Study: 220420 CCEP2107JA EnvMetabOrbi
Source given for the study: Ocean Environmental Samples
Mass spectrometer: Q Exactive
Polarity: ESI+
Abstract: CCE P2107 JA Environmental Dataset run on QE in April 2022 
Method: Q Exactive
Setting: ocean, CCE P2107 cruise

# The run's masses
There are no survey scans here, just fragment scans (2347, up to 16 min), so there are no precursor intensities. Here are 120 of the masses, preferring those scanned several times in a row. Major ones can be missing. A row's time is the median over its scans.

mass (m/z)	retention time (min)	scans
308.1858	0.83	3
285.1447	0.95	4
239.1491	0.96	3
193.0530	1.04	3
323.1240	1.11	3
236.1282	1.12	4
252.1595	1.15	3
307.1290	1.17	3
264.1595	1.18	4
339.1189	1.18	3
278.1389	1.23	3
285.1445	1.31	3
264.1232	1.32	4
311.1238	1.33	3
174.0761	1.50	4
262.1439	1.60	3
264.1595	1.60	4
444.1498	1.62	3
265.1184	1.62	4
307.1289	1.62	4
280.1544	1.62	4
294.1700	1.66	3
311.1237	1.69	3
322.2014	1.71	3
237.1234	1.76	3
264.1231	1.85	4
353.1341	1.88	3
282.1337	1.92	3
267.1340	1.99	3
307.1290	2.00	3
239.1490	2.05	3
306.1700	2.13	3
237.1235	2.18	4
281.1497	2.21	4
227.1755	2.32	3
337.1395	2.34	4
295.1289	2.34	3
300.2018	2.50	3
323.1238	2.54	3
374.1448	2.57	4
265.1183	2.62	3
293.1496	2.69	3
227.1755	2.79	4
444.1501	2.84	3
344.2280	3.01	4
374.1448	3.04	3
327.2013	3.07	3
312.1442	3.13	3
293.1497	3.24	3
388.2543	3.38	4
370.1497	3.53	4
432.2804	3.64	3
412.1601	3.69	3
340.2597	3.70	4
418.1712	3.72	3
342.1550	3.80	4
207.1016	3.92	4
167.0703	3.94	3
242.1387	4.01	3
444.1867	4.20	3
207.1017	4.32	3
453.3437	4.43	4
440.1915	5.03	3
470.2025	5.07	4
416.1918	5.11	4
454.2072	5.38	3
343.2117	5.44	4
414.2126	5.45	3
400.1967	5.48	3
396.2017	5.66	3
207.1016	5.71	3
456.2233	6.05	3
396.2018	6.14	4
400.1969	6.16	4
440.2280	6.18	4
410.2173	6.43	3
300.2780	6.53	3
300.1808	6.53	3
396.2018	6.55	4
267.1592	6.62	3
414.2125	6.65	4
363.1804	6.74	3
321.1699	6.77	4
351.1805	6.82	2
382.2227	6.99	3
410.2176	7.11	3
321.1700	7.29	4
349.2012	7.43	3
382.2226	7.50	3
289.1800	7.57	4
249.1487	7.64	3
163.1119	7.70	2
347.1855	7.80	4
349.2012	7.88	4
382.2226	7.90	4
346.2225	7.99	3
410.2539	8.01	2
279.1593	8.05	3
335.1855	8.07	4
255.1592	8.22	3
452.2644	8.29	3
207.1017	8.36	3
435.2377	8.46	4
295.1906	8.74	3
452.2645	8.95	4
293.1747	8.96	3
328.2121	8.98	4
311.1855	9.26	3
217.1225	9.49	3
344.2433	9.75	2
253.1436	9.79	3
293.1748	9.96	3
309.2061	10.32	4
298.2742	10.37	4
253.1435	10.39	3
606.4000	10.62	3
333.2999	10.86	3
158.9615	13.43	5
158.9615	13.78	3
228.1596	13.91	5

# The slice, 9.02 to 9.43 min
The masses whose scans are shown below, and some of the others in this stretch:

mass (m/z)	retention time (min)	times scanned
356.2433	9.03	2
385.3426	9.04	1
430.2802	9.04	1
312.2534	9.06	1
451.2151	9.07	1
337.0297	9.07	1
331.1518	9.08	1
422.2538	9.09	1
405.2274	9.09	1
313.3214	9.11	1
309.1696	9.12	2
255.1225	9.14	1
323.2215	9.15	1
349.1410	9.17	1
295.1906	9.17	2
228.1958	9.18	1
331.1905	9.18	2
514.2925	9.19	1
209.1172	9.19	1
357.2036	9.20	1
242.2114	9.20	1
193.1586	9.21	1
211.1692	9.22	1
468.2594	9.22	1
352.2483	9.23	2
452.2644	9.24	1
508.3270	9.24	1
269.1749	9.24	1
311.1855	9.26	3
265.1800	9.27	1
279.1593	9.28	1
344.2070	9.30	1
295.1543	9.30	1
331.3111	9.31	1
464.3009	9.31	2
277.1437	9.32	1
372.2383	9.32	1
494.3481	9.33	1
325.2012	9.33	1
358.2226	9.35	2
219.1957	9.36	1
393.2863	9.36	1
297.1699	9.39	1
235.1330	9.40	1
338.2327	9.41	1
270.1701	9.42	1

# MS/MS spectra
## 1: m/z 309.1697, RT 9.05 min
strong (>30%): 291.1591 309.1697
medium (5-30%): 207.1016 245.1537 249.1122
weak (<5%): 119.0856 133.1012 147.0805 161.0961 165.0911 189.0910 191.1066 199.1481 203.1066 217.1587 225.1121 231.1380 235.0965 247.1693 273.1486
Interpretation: C17H25O5+; most likely C17H24O5 as [M+H]+. No structure assigned.
Peak formulas, by exact mass: m/z 309.1697 C17H25O5+ precursor; m/z 291.1591 C17H23O4+ (H2O lost); m/z 249.1122 C14H17O4+ (C3H8O lost); m/z 245.1537 C16H21O2+ (CH2O2 + H2O lost); m/z 235.0965 C13H15O4+ (C4H10O lost); m/z 231.1380 C15H19O2+ (C2H6O3 lost); m/z 207.1016 C12H15O3+; m/z 161.0961 C11H13O+

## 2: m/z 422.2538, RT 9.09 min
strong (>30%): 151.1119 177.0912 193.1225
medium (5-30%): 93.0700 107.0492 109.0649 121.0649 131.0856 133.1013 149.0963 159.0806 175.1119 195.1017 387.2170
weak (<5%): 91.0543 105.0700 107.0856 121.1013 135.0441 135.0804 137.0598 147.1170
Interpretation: The ion is C23H36NO6+.
Peak formulas, by exact mass: m/z 387.2170 C23H31O5+ (H2O + NH3 lost); m/z 195.1017 C11H15O3+; m/z 193.1225 C12H17O2+; m/z 177.0912 C11H13O2+; m/z 175.1119 C12H15O+; m/z 159.0806 C11H11O+; m/z 151.1119 C10H15O+; m/z 149.0963 C10H13O+; m/z 133.1013 C10H13+; m/z 131.0856 C10H11+; m/z 121.0649 C8H9O+; m/z 109.0649 C7H9O+; m/z 107.0492 C7H7O+; m/z 93.0700 C7H9+

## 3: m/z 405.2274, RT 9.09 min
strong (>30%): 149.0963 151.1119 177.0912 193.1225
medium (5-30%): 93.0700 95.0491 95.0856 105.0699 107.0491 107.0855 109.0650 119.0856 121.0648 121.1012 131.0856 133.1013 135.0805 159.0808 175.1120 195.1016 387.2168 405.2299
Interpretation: The ion is C23H33O6+.
Peak formulas, by exact mass: m/z 405.2299 C23H33O6+ precursor; m/z 387.2168 C23H31O5+ (H2O lost); m/z 195.1016 C11H15O3+; m/z 193.1225 C12H17O2+; m/z 177.0912 C11H13O2+; m/z 175.1120 C12H15O+; m/z 159.0808 C11H11O+; m/z 151.1119 C10H15O+; m/z 149.0963 C10H13O+; m/z 135.0805 C9H11O+; m/z 133.1013 C10H13+; m/z 131.0856 C10H11+; m/z 121.1012 C9H13+; m/z 121.0648 C8H9O+; m/z 119.0856 C9H11+; m/z 109.0650 C7H9O+; m/z 107.0855 C8H11+; m/z 107.0491 C7H7O+; m/z 105.0699 C8H9+; m/z 95.0856 C7H11+; m/z 95.0491 C6H7O+; m/z 93.0700 C7H9+

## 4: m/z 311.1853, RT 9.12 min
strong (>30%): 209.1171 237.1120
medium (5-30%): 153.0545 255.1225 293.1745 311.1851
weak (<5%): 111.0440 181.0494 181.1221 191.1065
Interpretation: Best ion formula, uncertain: C17H27O5+.
Peak formulas, by exact mass: m/z 311.1851 C17H27O5+ precursor; m/z 293.1745 C17H25O4+ (H2O lost); m/z 255.1225 C13H19O5+ (C4H8 lost); m/z 237.1120 C13H17O4+ (C4H10O lost); m/z 209.1171 C12H17O3+; m/z 191.1065 C12H15O2+; m/z 181.0494 C9H9O4+; m/z 153.0545 C8H9O3+; m/z 111.0440 C6H7O2+

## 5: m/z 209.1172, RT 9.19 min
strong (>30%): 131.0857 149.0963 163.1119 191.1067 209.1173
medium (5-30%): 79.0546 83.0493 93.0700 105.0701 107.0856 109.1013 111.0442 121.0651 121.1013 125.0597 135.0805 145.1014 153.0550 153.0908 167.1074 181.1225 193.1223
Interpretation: The ion is C12H17O3+.
Peak formulas, by exact mass: m/z 209.1173 C12H17O3+ precursor; m/z 191.1067 C12H15O2+ (H2O lost); m/z 181.1225 C11H17O2+ (CO lost); m/z 167.1074 C10H15O2+ (C2H2O lost); m/z 163.1119 C11H15O+ (CH2O2 lost); m/z 153.0908 C9H13O2+ (C3H4O lost); m/z 153.0550 C8H9O3+ (C4H8 lost); m/z 149.0963 C10H13O+ (C2H4O2 lost); m/z 145.1014 C11H13+ (CH2O2 + H2O lost); m/z 135.0805 C9H11O+ (C3H6O2 lost); m/z 131.0857 C10H11+ (C2H6O3 lost); m/z 125.0597 C7H9O2+ (C5H8O lost); m/z 121.1013 C9H13+ (C3H4O3 lost); m/z 121.0651 C8H9O+ (C4H8O2 lost); m/z 111.0442 C6H7O2+ (C6H10O lost); m/z 109.1013 C8H13+; m/z 107.0856 C8H11+; m/z 105.0701 C8H9+; m/z 93.0700 C7H9+; m/z 83.0493 C5H7O+; m/z 79.0546 C6H7+

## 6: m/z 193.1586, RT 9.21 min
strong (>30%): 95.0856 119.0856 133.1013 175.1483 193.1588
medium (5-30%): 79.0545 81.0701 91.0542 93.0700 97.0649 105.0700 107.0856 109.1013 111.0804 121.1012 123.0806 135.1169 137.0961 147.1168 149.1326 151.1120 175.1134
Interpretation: Level 3: related to the [M+H]+ ion of b-Caryophyllene oxide, C=C1CCC2OC2(C)CCC2C1CC2(C)C, with -C2H4 (-28.0313 Da). Formula C13H20O, [M+H]+. The scaffold is a hypothesis.
Peak formulas, by exact mass: m/z 193.1588 C13H21O+ precursor; m/z 175.1483 C13H19+ (H2O lost); m/z 151.1120 C10H15O+ (C3H6 lost); m/z 149.1326 C11H17+ (C2H4O lost); m/z 147.1168 C11H15+ (C2H6O lost); m/z 137.0961 C9H13O+ (C4H8 lost); m/z 135.1169 C10H15+ (C3H6O lost); m/z 133.1013 C10H13+ (C3H8O lost); m/z 123.0806 C8H11O+ (C5H10 lost); m/z 121.1012 C9H13+ (C4H8O lost); m/z 119.0856 C9H11+ (C4H10O lost); m/z 111.0804 C7H11O+ (C6H10 lost); m/z 109.1013 C8H13+ (C5H8O lost); m/z 107.0856 C8H11+ (C5H10O lost); m/z 105.0700 C8H9+ (C5H12O lost); m/z 97.0649 C6H9O+ (C7H12 lost); m/z 95.0856 C7H11+ (C6H10O lost); m/z 93.0700 C7H9+; m/z 91.0542 C7H7+; m/z 81.0701 C6H9+; m/z 79.0545 C6H7+

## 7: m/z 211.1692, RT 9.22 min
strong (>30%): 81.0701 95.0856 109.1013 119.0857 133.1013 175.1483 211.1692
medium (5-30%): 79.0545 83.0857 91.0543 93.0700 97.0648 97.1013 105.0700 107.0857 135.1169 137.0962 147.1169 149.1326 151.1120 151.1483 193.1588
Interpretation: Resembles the [M+H-H2O]+ spectrum of 3-hydroxylauric acid (CCCCCCCCCC(O)CC(=O)O, m/z 199.1693); the precursor differs by +C. Ion formula C13H23O2+. The formula is firmer than the structure.
Peak formulas, by exact mass: m/z 211.1692 C13H23O2+ precursor; m/z 193.1588 C13H21O+ (H2O lost); m/z 175.1483 C13H19+ (2 H2O lost); m/z 151.1483 C11H19+ (C2H4O2 lost); m/z 151.1120 C10H15O+ (C3H8O lost); m/z 149.1326 C11H17+ (C2H6O2 lost); m/z 147.1169 C11H15+; m/z 137.0962 C9H13O+ (C4H10O lost); m/z 135.1169 C10H15+ (C3H8O2 lost); m/z 133.1013 C10H13+; m/z 109.1013 C8H13+; m/z 107.0857 C8H11+; m/z 105.0700 C8H9+; m/z 97.1013 C7H13+; m/z 97.0648 C6H9O+; m/z 95.0856 C7H11+; m/z 93.0700 C7H9+; m/z 91.0543 C7H7+; m/z 83.0857 C6H11+; m/z 81.0701 C6H9+; m/z 79.0545 C6H7+

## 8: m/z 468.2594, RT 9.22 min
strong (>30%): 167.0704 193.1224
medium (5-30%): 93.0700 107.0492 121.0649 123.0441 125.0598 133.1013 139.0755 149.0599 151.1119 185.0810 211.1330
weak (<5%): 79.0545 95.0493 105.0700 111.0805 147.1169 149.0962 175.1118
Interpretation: C24H38NO8+; most likely C24H34O8 as [M+NH4]+. No structure assigned.
Peak formulas, by exact mass: m/z 211.1330 C12H19O3+; m/z 193.1224 C12H17O2+; m/z 185.0810 C9H13O4+; m/z 167.0704 C9H11O3+; m/z 151.1119 C10H15O+; m/z 149.0962 C10H13O+; m/z 149.0599 C9H9O2+; m/z 147.1169 C11H15+; m/z 139.0755 C8H11O2+; m/z 133.1013 C10H13+; m/z 125.0598 C7H9O2+; m/z 123.0441 C7H7O2+; m/z 121.0649 C8H9O+; m/z 107.0492 C7H7O+; m/z 93.0700 C7H9+

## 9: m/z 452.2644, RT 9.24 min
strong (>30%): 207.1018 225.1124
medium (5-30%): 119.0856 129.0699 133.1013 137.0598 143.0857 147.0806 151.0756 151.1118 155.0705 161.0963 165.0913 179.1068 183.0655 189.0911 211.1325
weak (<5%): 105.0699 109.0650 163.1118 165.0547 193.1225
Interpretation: C24H38NO7+; most likely C24H34O7 as [M+NH4]+. No structure assigned.
Peak formulas, by exact mass: m/z 225.1124 C12H17O4+; m/z 211.1325 C12H19O3+; m/z 207.1018 C12H15O3+; m/z 193.1225 C12H17O2+; m/z 189.0911 C12H13O2+; m/z 183.0655 C9H11O4+; m/z 179.1068 C11H15O2+; m/z 165.0913 C10H13O2+; m/z 165.0547 C9H9O3+; m/z 163.1118 C11H15O+; m/z 161.0963 C11H13O+; m/z 155.0705 C8H11O3+; m/z 151.1118 C10H15O+; m/z 151.0756 C9H11O2+; m/z 147.0806 C10H11O+; m/z 143.0857 C11H11+; m/z 137.0598 C8H9O2+; m/z 133.1013 C10H13+; m/z 129.0699 C10H9+; m/z 119.0856 C9H11+; m/z 109.0650 C7H9O+

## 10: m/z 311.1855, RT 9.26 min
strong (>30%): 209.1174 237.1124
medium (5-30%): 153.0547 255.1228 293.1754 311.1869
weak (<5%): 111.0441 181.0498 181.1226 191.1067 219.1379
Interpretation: C17H27O5+; most likely C17H26O5 as [M+H]+. No structure assigned.
Peak formulas, by exact mass: m/z 311.1869 C17H27O5+ precursor; m/z 293.1754 C17H25O4+ (H2O lost); m/z 255.1228 C13H19O5+ (C4H8 lost); m/z 237.1124 C13H17O4+ (C4H10O lost); m/z 219.1379 C14H19O2+ (C3H8O3 lost); m/z 209.1174 C12H17O3+; m/z 191.1067 C12H15O2+; m/z 181.0498 C9H9O4+; m/z 153.0547 C8H9O3+; m/z 111.0441 C6H7O2+

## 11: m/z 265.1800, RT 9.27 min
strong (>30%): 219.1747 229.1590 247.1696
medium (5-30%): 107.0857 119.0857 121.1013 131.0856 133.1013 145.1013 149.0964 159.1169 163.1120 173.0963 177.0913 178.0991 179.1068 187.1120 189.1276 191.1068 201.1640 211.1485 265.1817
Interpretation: C16H25O3+; most likely C16H24O3 as [M+H]+. No structure assigned.
Peak formulas, by exact mass: m/z 265.1817 C16H25O3+ precursor; m/z 247.1696 C16H23O2+ (H2O lost); m/z 229.1590 C16H21O+ (2 H2O lost); m/z 219.1747 C15H23O+ (CH2O2 lost); m/z 211.1485 C16H19+ (3 H2O lost); m/z 201.1640 C15H21+ (CH2O2 + H2O lost); m/z 191.1068 C12H15O2+ (C4H10O lost); m/z 189.1276 C13H17O+ (C3H8O2 lost); m/z 187.1120 C13H15O+; m/z 179.1068 C11H15O2+ (C5H10O lost); m/z 178.0991 C11H14O2+•; m/z 177.0913 C11H13O2+ (C5H12O lost); m/z 163.1120 C11H15O+; m/z 159.1169 C12H15+; m/z 149.0964 C10H13O+; m/z 145.1013 C11H13+; m/z 133.1013 C10H13+; m/z 131.0856 C10H11+; m/z 121.1013 C9H13+; m/z 119.0857 C9H11+; m/z 107.0857 C8H11+

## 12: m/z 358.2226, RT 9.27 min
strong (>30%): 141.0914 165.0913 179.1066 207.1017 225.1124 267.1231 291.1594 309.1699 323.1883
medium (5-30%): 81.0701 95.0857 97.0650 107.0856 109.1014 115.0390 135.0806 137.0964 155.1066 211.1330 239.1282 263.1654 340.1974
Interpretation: C18H32NO6+; most likely C18H28O6 as [M+NH4]+. No structure assigned.
Peak formulas, by exact mass: m/z 309.1699 C17H25O5+; m/z 291.1594 C17H23O4+; m/z 239.1282 C13H19O4+; m/z 225.1124 C12H17O4+; m/z 211.1330 C12H19O3+; m/z 179.1066 C11H15O2+; m/z 165.0913 C10H13O2+; m/z 155.1066 C9H15O2+; m/z 141.0914 C8H13O2+; m/z 137.0964 C9H13O+; m/z 135.0806 C9H11O+; m/z 115.0390 C5H7O3+; m/z 109.1014 C8H13+; m/z 107.0856 C8H11+; m/z 97.0650 C6H9O+; m/z 95.0857 C7H11+; m/z 81.0701 C6H9+

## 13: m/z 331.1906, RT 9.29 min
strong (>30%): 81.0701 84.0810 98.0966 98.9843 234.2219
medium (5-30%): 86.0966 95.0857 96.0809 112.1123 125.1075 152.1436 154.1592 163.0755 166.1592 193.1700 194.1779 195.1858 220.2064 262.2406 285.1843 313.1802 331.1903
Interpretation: Small ions: 166.1592 C11H20N+, 154.1592 C10H20N+, 152.1436 C10H18N+, 125.1075 C7H13N2+, 112.1123 C7H14N+, 98.0966 C6H12N+, 96.0809 C6H10N+, 95.0857 C7H11+, 86.0966 C5H12N+, 84.0810 C5H10N+, 81.0701 C6H9+.

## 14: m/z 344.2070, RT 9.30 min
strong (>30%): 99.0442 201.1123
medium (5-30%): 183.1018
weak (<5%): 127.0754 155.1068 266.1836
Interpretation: The ion is C17H30NO6+.
Peak formulas, by exact mass: m/z 201.1123 C10H17O4+; m/z 183.1018 C10H15O3+; m/z 155.1068 C9H15O2+; m/z 127.0754 C7H11O2+; m/z 99.0442 C5H7O2+

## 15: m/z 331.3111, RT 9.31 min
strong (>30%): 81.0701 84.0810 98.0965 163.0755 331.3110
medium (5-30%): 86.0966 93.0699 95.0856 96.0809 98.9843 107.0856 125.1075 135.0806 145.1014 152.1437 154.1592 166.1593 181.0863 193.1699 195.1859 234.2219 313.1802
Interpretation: C22H39N2+; most likely C22H38N2 as [M+H]+. No structure assigned.
Peak formulas, by exact mass: m/z 331.3110 C22H39N2+ precursor; m/z 234.2219 C16H28N+ (C6H11N lost); m/z 195.1859 C12H23N2+; m/z 193.1699 C12H21N2+; m/z 166.1593 C11H20N+; m/z 154.1592 C10H20N+; m/z 152.1437 C10H18N+; m/z 145.1014 C11H13+; m/z 125.1075 C7H13N2+; m/z 107.0856 C8H11+; m/z 98.0965 C6H12N+; m/z 96.0809 C6H10N+; m/z 95.0856 C7H11+; m/z 93.0699 C7H9+; m/z 86.0966 C5H12N+; m/z 84.0810 C5H10N+; m/z 81.0701 C6H9+

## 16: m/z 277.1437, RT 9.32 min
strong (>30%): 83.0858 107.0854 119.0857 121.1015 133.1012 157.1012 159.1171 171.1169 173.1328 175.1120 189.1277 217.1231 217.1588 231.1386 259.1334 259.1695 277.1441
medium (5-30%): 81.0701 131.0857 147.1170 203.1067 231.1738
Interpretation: The ion is C16H21O4+.
Peak formulas, by exact mass: m/z 277.1441 C16H21O4+ precursor; m/z 259.1334 C16H19O3+ (H2O lost); m/z 231.1386 C15H19O2+ (CH2O2 lost); m/z 217.1231 C14H17O2+ (C2H4O2 lost); m/z 203.1067 C13H15O2+ (C3H6O2 lost); m/z 189.1277 C13H17O+ (C3H4O3 lost); m/z 175.1120 C12H15O+; m/z 173.1328 C13H17+; m/z 171.1169 C13H15+; m/z 159.1171 C12H15+; m/z 157.1012 C12H13+; m/z 147.1170 C11H15+; m/z 133.1012 C10H13+; m/z 131.0857 C10H11+; m/z 121.1015 C9H13+; m/z 119.0857 C9H11+; m/z 107.0854 C8H11+; m/z 83.0858 C6H11+; m/z 81.0701 C6H9+

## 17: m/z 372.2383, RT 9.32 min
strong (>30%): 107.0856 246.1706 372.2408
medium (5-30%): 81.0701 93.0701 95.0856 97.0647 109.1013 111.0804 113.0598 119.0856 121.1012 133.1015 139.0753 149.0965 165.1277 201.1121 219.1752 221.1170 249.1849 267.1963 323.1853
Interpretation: Tentative formulas, best first: C19H34NO6+ 0.89. If C19H34NO6+: peaks explained: 323.1853 C18H27O5+, 267.1963 C16H27O3+, 249.1849 C16H25O2+, 246.1706 C12H24NO4+, 219.1752 C15H23O+, 201.1121 C10H17O4+, 165.1277 C11H17O+, 149.0965 C10H13O+, 139.0753 C8H11O2+, 133.1015 C10H13+, 121.1012 C9H13+, 119.0856 C9H11+, 113.0598 C6H9O2+, 111.0804 C7H11O+, 109.1013 C8H13+, 107.0856 C8H11+, 97.0647 C6H9O+, 95.0856 C7H11+, 93.0701 C7H9+, 81.0701 C6H9+.

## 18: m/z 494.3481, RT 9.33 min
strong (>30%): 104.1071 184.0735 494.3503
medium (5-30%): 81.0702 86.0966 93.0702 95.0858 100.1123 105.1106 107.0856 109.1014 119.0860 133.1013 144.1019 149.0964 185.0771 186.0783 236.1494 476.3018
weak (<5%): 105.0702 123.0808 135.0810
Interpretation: Lipid: LDGTS 18:4 (C28H47NO6, [M+H]+). The chain is known only by its carbons and double bonds.
Peak formulas, by exact mass: m/z 494.3503 C28H48NO6+ precursor; m/z 236.1494 C10H22NO5+; m/z 149.0964 C10H13O+; m/z 144.1019 C7H14NO2+; m/z 135.0810 C9H11O+; m/z 133.1013 C10H13+; m/z 123.0808 C8H11O+; m/z 119.0860 C9H11+; m/z 109.1014 C8H13+; m/z 107.0856 C8H11+; m/z 105.0702 C8H9+; m/z 100.1123 C6H14N+; m/z 95.0858 C7H11+; m/z 93.0702 C7H9+; m/z 81.0702 C6H9+

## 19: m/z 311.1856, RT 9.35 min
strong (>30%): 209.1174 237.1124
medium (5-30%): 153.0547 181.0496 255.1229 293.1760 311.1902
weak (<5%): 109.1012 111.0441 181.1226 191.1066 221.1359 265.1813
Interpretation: C17H27O5+; most likely C17H26O5 as [M+H]+. No structure assigned.
Peak formulas, by exact mass: m/z 255.1229 C13H19O5+ (C4H8 lost); m/z 237.1124 C13H17O4+ (C4H10O lost); m/z 209.1174 C12H17O3+; m/z 191.1066 C12H15O2+; m/z 181.0496 C9H9O4+; m/z 153.0547 C8H9O3+; m/z 111.0441 C6H7O2+

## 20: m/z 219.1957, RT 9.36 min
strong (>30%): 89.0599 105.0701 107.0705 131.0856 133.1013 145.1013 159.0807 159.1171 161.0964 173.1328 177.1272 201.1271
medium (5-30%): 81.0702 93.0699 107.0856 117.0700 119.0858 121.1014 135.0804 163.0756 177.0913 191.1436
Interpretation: Best ion formula, uncertain: C12H27O3+. This spectrum alone may not be enough to confirm it.

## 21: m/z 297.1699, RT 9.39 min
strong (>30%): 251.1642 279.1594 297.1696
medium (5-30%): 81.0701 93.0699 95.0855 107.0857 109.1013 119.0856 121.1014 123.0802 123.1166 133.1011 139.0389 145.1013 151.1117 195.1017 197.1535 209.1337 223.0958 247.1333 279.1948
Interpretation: C16H25O5+; most likely C16H24O5 as [M+H]+. No structure assigned.
Peak formulas, by exact mass: m/z 297.1696 C16H25O5+ precursor; m/z 279.1594 C16H23O4+ (H2O lost); m/z 251.1642 C15H23O3+ (CH2O2 lost); m/z 247.1333 C15H19O3+; m/z 223.0958 C12H15O4+ (C4H10O lost); m/z 197.1535 C12H21O2+; m/z 195.1017 C11H15O3+; m/z 151.1117 C10H15O+; m/z 145.1013 C11H13+; m/z 139.0389 C7H7O3+; m/z 133.1011 C10H13+; m/z 123.1166 C9H15+; m/z 123.0802 C8H11O+; m/z 121.1014 C9H13+; m/z 119.0856 C9H11+; m/z 109.1013 C8H13+; m/z 107.0857 C8H11+; m/z 95.0855 C7H11+; m/z 93.0699 C7H9+; m/z 81.0701 C6H9+

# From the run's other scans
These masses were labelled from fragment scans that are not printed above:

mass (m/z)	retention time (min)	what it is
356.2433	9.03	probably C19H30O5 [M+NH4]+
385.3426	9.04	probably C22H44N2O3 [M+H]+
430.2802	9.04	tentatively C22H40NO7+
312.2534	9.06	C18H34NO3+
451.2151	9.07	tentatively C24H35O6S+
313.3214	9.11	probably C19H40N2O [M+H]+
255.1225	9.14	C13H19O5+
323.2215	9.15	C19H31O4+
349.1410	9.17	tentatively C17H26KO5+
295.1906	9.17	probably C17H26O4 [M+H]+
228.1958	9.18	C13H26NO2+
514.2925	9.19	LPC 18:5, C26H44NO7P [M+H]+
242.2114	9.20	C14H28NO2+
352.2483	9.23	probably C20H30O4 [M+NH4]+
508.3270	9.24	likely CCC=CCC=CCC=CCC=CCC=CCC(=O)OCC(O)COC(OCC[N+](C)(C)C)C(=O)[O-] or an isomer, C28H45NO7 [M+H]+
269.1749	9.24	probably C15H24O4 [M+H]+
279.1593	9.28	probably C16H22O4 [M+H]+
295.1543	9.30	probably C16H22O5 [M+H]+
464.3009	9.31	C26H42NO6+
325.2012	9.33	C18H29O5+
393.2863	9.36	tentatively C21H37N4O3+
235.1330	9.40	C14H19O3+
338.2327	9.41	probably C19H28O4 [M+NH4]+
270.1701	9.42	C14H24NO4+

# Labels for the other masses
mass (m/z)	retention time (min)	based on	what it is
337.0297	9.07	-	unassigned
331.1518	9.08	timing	probably [M+Na]+ of the molecule that gives 309.1696 (C17H24O5)
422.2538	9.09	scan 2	C23H36NO6+
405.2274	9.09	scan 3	C23H33O6+
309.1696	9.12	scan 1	probably C17H24O5 [M+H]+
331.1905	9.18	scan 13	unassigned
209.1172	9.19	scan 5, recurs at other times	C12H17O3+ (perhaps background, or a peak's tail)
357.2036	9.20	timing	probably [M+Na]+ of the molecule that gives 352.2483 (C20H30O4)
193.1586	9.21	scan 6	probably C13H20O [M+H]+
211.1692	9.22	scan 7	C13H23O2+
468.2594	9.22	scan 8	probably C24H34O8 [M+NH4]+
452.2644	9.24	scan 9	probably C24H34O7 [M+NH4]+
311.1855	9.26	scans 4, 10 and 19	probably C17H26O5 [M+H]+
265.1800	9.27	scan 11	probably C16H24O3 [M+H]+
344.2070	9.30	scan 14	C17H30NO6+
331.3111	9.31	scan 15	probably C22H38N2 [M+H]+
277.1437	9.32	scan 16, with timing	probably [M+H-H2O]+ of the molecule that gives 295.1543 (C16H22O5)
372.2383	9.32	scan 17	unassigned
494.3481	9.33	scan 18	LDGTS 18:4, C28H47NO6 [M+H]+
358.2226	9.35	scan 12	probably C18H28O6 [M+NH4]+
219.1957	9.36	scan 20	tentatively C12H27O3+
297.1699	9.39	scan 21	probably C16H24O5 [M+H]+

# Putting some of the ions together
- At 9.12 min, 2 masses probably come from one molecule, C17H24O5: 309.1696 [M+H]+ and 331.1518 [M+Na]+.
- At 9.23 min, 2 masses probably come from one molecule, C20H30O4: 352.2483 [M+NH4]+ and 357.2036 [M+Na]+.
- At 9.30 min, 2 masses probably come from one molecule, C16H22O5: 295.1543 [M+H]+ and 277.1437 [M+H-H2O]+.